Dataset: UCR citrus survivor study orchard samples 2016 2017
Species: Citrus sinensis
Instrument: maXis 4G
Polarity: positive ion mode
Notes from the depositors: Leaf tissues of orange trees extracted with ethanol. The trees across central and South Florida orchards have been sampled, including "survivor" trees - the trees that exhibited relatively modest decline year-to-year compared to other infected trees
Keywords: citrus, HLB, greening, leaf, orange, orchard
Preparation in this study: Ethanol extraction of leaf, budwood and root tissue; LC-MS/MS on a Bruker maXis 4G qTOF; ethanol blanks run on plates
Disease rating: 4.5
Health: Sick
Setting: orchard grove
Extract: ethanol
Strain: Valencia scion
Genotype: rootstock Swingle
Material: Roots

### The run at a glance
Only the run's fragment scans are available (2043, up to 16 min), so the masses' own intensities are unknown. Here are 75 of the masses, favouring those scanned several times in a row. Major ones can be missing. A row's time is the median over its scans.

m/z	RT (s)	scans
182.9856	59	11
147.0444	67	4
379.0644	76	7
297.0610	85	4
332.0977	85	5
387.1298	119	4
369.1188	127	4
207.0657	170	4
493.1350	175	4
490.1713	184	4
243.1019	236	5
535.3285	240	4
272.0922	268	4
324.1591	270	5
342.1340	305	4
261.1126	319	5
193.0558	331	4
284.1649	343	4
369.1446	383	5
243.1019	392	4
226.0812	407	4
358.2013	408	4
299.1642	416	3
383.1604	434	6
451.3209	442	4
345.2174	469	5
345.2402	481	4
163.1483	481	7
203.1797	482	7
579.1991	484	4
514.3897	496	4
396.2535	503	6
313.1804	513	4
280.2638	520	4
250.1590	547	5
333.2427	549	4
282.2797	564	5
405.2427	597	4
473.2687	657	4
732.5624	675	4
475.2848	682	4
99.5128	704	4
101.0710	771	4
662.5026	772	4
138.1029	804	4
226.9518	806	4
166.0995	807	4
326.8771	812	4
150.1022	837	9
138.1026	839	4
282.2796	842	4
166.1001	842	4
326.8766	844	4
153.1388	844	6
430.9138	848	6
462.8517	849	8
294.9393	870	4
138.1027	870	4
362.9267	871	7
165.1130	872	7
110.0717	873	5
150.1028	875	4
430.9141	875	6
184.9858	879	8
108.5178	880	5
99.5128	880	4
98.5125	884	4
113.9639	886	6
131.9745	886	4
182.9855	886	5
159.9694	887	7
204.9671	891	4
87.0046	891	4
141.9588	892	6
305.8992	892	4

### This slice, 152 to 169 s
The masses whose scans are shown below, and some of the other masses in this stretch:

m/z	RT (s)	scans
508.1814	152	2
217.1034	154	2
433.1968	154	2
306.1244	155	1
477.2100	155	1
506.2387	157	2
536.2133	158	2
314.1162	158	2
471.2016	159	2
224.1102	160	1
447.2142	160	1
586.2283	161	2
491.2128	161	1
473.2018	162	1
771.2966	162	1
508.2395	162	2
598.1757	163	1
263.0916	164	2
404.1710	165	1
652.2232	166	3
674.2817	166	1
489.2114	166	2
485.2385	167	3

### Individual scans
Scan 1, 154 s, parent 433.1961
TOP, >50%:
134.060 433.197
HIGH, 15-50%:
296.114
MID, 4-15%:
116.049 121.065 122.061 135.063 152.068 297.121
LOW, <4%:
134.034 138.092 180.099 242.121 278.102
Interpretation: C22H29N2O7+; most likely C22H28N2O7 as [M+H]+. No structure assigned. Estimated probability 0.96. Class: Benzene and substituted derivatives.
Candidates for C22H28N2O7 [M+H]+, with the chance of each:
- CNc1ccccc1C(=O)OCC1OC(Oc2ccc(CCN)cc2)C(O)C(O)C1O (in silico): 0.19
- something else: 0.81
Peaks:
- 116.049 C8H6N+
- 121.065 C8H9O+
- 134.060 C8H8NO+
- 296.114 C14H18NO6+ (C8H11NO lost)
- 433.197 C22H29N2O7+ (precursor)

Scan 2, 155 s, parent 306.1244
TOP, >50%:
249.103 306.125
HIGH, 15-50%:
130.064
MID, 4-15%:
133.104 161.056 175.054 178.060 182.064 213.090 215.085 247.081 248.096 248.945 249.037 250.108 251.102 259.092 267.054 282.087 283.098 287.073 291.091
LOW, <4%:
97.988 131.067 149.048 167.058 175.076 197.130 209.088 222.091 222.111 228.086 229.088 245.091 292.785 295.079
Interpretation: C18H16N3O2+; most likely C18H15N3O2 as [M+H]+. No structure assigned. A better scan would help confirm this. Estimated probability 0.74.
Peaks:
- 130.064 C9H8N+ (C9H8N2O2 lost)
- 175.076 C11H11O2+ (C7H5N3 lost)
- 178.060 C8H8N3O2+ (C10H8 lost)
- 213.090 C14H13O2+ (C4H3N3 lost)
- 215.085 C17H11+ (CH5N3O2 lost)
- 222.091 C15H12NO+ (C3H4N2O lost)
- 249.103 C16H13N2O+ (C2H3NO lost)
- 306.125 C18H16N3O2+ (precursor)

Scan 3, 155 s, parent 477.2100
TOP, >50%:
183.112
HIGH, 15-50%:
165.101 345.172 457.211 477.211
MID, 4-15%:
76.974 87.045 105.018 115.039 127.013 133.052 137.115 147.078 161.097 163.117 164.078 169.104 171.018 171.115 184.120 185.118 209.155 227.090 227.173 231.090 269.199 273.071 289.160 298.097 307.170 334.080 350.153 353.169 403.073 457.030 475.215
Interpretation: Small ions: 115.039 C5H7O3+, 105.018 C3H5O4+, 87.045 C4H7O2+.

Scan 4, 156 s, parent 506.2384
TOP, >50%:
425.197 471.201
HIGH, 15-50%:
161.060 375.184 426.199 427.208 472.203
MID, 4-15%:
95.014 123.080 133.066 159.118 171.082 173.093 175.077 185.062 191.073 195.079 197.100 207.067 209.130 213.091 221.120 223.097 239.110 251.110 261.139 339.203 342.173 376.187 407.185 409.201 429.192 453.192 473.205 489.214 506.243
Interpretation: Composition C26H36NO9+; not identified further. Estimated probability 1.00.
Peaks:
- 95.014 C5H3O2+
- 123.080 C8H11O+
- 133.066 C9H9O+
- 161.060 C10H9O2+
- 195.079 C14H11O+
- 197.100 C7H17O6+
- 213.091 C14H13O2+
- 223.097 C12H15O4+
- 251.110 C10H19O7+
- 342.173 C13H28NO9+ (C13H8 lost)
- 407.185 C25H27O5+
- 409.201 C25H29O5+
- 425.197 C25H29O6+
- 427.208 C25H31O6+ (CH5NO3 lost)
- 429.192 C24H29O7+ (C2H7NO2 lost)
- 453.192 C26H29O7+ (2 H2O + NH3 lost)
- 471.201 C26H31O8+ (H2O + NH3 lost)
- 489.214 C26H33O9+ (NH3 lost)
- 506.243 C26H36NO9+ (precursor)

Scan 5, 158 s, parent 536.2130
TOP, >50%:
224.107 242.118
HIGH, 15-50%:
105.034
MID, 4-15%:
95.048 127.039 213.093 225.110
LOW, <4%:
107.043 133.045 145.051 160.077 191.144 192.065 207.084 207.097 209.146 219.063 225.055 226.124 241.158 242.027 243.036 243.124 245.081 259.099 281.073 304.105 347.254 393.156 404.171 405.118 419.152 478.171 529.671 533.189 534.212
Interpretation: Best ion formula, uncertain: C26H34NO11+. Estimated probability 0.68.
Peaks:
- 95.048 C6H7O+
- 105.034 C7H5O+
- 127.039 C6H7O3+
- 224.107 C15H14NO+
- 242.118 C15H16NO2+

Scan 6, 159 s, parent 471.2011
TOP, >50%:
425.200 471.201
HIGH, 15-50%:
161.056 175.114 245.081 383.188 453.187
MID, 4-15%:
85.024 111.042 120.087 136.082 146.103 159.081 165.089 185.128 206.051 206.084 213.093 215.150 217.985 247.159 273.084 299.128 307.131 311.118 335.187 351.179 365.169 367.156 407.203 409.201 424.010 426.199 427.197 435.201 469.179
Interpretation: Composition C26H31O8+; not identified further.

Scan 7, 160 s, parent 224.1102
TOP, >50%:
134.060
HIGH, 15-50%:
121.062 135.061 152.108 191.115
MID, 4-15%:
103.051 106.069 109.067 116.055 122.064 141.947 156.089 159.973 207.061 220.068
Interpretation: C12H18NOS+; most likely C12H17NOS as [M+H]+. No structure assigned. A better scan would help confirm this. Estimated probability 0.80.
Peaks:
- 106.069 C4H12NS+ (C8H6O lost)
- 134.060 C8H8NO+ (C4H10S lost)
- 152.108 C9H14NO+ (C3H4S lost)

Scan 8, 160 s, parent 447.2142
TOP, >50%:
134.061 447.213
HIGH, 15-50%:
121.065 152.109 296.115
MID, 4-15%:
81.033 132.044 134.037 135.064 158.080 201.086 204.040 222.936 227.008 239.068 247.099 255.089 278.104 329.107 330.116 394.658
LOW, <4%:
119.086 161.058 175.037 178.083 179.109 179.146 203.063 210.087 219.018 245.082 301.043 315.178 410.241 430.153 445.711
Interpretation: Elutes with scan 7, and together they fit one molecule, C12H17NOS, as [M+H]+ there and [2M+H]+ here. Without that clue: C23H31N2O7+; most likely C23H30N2O7 as [M+H]+. No structure assigned. Estimated probability 0.88. Class: Benzene and substituted derivatives. A better scan would help confirm this.
Candidates for C23H30N2O7 [M+H]+, with the chance of each:
- CNCCc1ccc(OC2OC(COC(=O)c3ccccc3NC)C(O)C(O)C2O)cc1 (in silico): 0.15
- something else: 0.85
Peaks:
- 81.033 C5H5O+
- 121.065 C8H9O+
- 132.044 C8H6NO+
- 134.061 C8H8NO+
- 158.080 C7H12NO3+
- 201.086 C8H13N2O4+
- 239.068 C10H11N2O5+
- 278.104 C14H16NO5+ (C9H15NO2 lost)
- 447.213 C23H31N2O7+ (precursor)

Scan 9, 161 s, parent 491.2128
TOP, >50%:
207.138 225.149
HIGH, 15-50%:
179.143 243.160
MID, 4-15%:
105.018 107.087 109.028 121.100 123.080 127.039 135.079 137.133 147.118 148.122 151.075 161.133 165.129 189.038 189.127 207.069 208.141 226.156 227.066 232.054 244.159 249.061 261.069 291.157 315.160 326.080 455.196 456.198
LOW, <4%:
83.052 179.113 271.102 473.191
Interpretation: C22H35O12+; most likely C22H34O12 as [M+H]+. No structure assigned. Estimated probability 0.84.
Peaks:
- 105.018 C3H5O4+
- 109.028 C6H5O2+
- 121.100 C9H13+
- 123.080 C8H11O+
- 127.039 C6H7O3+
- 135.079 C9H11O+
- 137.133 C10H17+
- 151.075 C9H11O2+
- 161.133 C12H17+
- 179.143 C12H19O+
- 189.038 C7H9O6+
- 189.127 C13H17O+
- 207.138 C13H19O2+
- 225.149 C13H21O3+
- 243.160 C13H23O4+
- 249.061 C9H13O8+
- 291.157 C17H23O4+
- 315.160 C19H23O4+

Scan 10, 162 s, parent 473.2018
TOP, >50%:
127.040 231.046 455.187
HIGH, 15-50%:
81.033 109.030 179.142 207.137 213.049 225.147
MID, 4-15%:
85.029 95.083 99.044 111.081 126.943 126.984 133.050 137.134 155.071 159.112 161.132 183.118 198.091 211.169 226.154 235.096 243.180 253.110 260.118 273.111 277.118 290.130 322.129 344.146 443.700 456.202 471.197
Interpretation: Comes out with scan 9, and the two masses fit one molecule, C22H34O12, as [M+H]+ there and [M+H-H2O]+ here. That would make the ion C22H33O11+.
Peaks:
- 81.033 C5H5O+
- 85.029 C4H5O2+
- 99.044 C5H7O2+
- 111.081 C7H11O+
- 127.040 C6H7O3+
- 133.050 C5H9O4+
- 155.071 C8H11O3+
- 161.132 C12H17+
- 179.142 C12H19O+
- 183.118 C14H15+
- 207.137 C13H19O2+
- 211.169 C13H23O2+
- 225.147 C13H21O3+
- 235.096 C13H15O4+
- 455.187 C22H31O10+ (H2O lost)

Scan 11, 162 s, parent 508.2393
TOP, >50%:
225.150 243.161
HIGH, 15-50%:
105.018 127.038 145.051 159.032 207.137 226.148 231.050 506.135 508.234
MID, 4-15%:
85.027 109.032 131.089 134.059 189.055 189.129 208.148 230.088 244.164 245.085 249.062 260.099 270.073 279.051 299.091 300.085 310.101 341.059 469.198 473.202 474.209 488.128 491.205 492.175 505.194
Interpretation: Appears at about the same time as scan 9, and the two masses fit one molecule, C22H34O12, as [M+H]+ there and [M+NH4]+ here. So this ion is probably C22H38NO12+.
Peaks:
- 105.018 C3H5O4+
- 127.038 C6H7O3+
- 189.055 C11H9O3+
- 189.129 C13H17O+
- 207.137 C13H19O2+
- 230.088 C6H16NO8+
- 231.050 C9H11O7+
- 243.161 C13H23O4+
- 245.085 C7H17O9+
- 249.062 C9H13O8+
- 260.099 C7H18NO9+
- 279.051 C13H11O7+
- 473.202 C22H33O11+ (H2O + NH3 lost)
- 508.234 C22H38NO12+ (precursor)

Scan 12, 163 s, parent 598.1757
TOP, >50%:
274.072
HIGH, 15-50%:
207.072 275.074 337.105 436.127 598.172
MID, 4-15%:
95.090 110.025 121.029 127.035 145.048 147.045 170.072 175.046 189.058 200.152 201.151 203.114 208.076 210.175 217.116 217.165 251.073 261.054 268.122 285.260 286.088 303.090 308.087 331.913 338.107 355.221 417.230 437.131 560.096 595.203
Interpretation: Best ion formula, uncertain: C26H32NO15+. Estimated probability 0.54.
Peaks:
- 121.029 C7H5O2+
- 145.048 C6H9O4+
- 147.045 C9H7O2+
- 261.054 C17H9O3+
- 274.072 C14H12NO5+
- 286.088 C19H12NO2+
- 303.090 C9H19O11+
- 337.105 C20H17O5+
- 598.172 C26H32NO15+ (precursor)

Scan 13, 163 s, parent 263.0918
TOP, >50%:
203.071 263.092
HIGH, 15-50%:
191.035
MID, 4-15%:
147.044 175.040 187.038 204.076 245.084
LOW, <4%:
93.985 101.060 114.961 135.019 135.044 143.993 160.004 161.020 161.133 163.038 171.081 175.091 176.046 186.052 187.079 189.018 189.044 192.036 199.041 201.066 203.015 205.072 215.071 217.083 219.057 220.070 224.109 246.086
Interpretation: C14H15O5+; most likely C14H14O5 as [M+H]+. No structure assigned. Estimated probability 0.96. Class: Coumarins and derivatives.
Peaks:
- 147.044 C9H7O2+ (C5H8O3 lost)
- 171.081 C12H11O+ (C2H4O4 lost)
- 175.040 C10H7O3+ (C4H8O2 lost)
- 187.038 C11H7O3+ (C3H8O2 lost)
- 191.035 C10H7O4+ (C4H8O lost)
- 203.071 C12H11O3+ (C2H4O2 lost)
- 215.071 C13H11O3+ (CH4O2 lost)
- 263.092 C14H15O5+ (precursor)

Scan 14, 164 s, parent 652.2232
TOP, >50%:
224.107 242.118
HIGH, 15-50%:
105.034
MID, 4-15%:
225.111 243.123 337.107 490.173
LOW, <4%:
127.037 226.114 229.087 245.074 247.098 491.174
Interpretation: Best ion formula, uncertain: C30H38NO15+. Estimated probability 0.57.
Peaks:
- 105.034 C7H5O+
- 224.107 C15H14NO+
- 242.118 C15H16NO2+
- 337.107 C20H17O5+
- 490.173 C24H28NO10+ (C6H10O5 lost)

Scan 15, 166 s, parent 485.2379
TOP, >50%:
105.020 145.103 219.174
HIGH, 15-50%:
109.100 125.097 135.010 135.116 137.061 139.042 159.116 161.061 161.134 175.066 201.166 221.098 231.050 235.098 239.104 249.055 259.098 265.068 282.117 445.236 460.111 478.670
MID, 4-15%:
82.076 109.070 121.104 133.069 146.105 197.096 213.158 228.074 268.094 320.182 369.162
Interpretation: Composition C24H37O10+; not identified further. A better scan would help confirm this.

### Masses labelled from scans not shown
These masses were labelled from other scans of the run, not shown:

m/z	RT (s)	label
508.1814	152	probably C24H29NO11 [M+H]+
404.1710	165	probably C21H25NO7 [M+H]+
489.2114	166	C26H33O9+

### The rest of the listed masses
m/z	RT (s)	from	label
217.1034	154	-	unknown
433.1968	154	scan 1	probably C22H28N2O7 [M+H]+
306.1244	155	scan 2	probably C18H15N3O2 [M+H]+
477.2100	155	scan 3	unknown
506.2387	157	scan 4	C26H36NO9+
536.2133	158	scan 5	tentatively C26H34NO11+
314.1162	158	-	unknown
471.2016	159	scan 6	probably C26H31O8+
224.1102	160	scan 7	probably C12H17NOS [M+H]+
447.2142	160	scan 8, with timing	probably C23H30N2O7 [M+H]+, though it may just be [2M+H]+ of the molecule that gives 224.1102 (C12H17NOS)
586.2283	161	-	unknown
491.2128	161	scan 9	probably C22H34O12 [M+H]+
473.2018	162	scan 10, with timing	probably [M+H-H2O]+ of the molecule that gives 491.2128 (C22H34O12)
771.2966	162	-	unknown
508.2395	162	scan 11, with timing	probably [M+NH4]+ of the molecule that gives 491.2128 (C22H34O12)
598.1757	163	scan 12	tentatively C26H32NO15+
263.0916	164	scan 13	probably C14H14O5 [M+H]+
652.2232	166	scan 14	tentatively C30H38NO15+
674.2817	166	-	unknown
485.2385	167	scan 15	probably C24H37O10+

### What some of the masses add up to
- At 161 s, 3 masses probably come from one molecule, C22H34O12: 491.2128 [M+H]+, 508.2395 [M+NH4]+ and 473.2018 [M+H-H2O]+.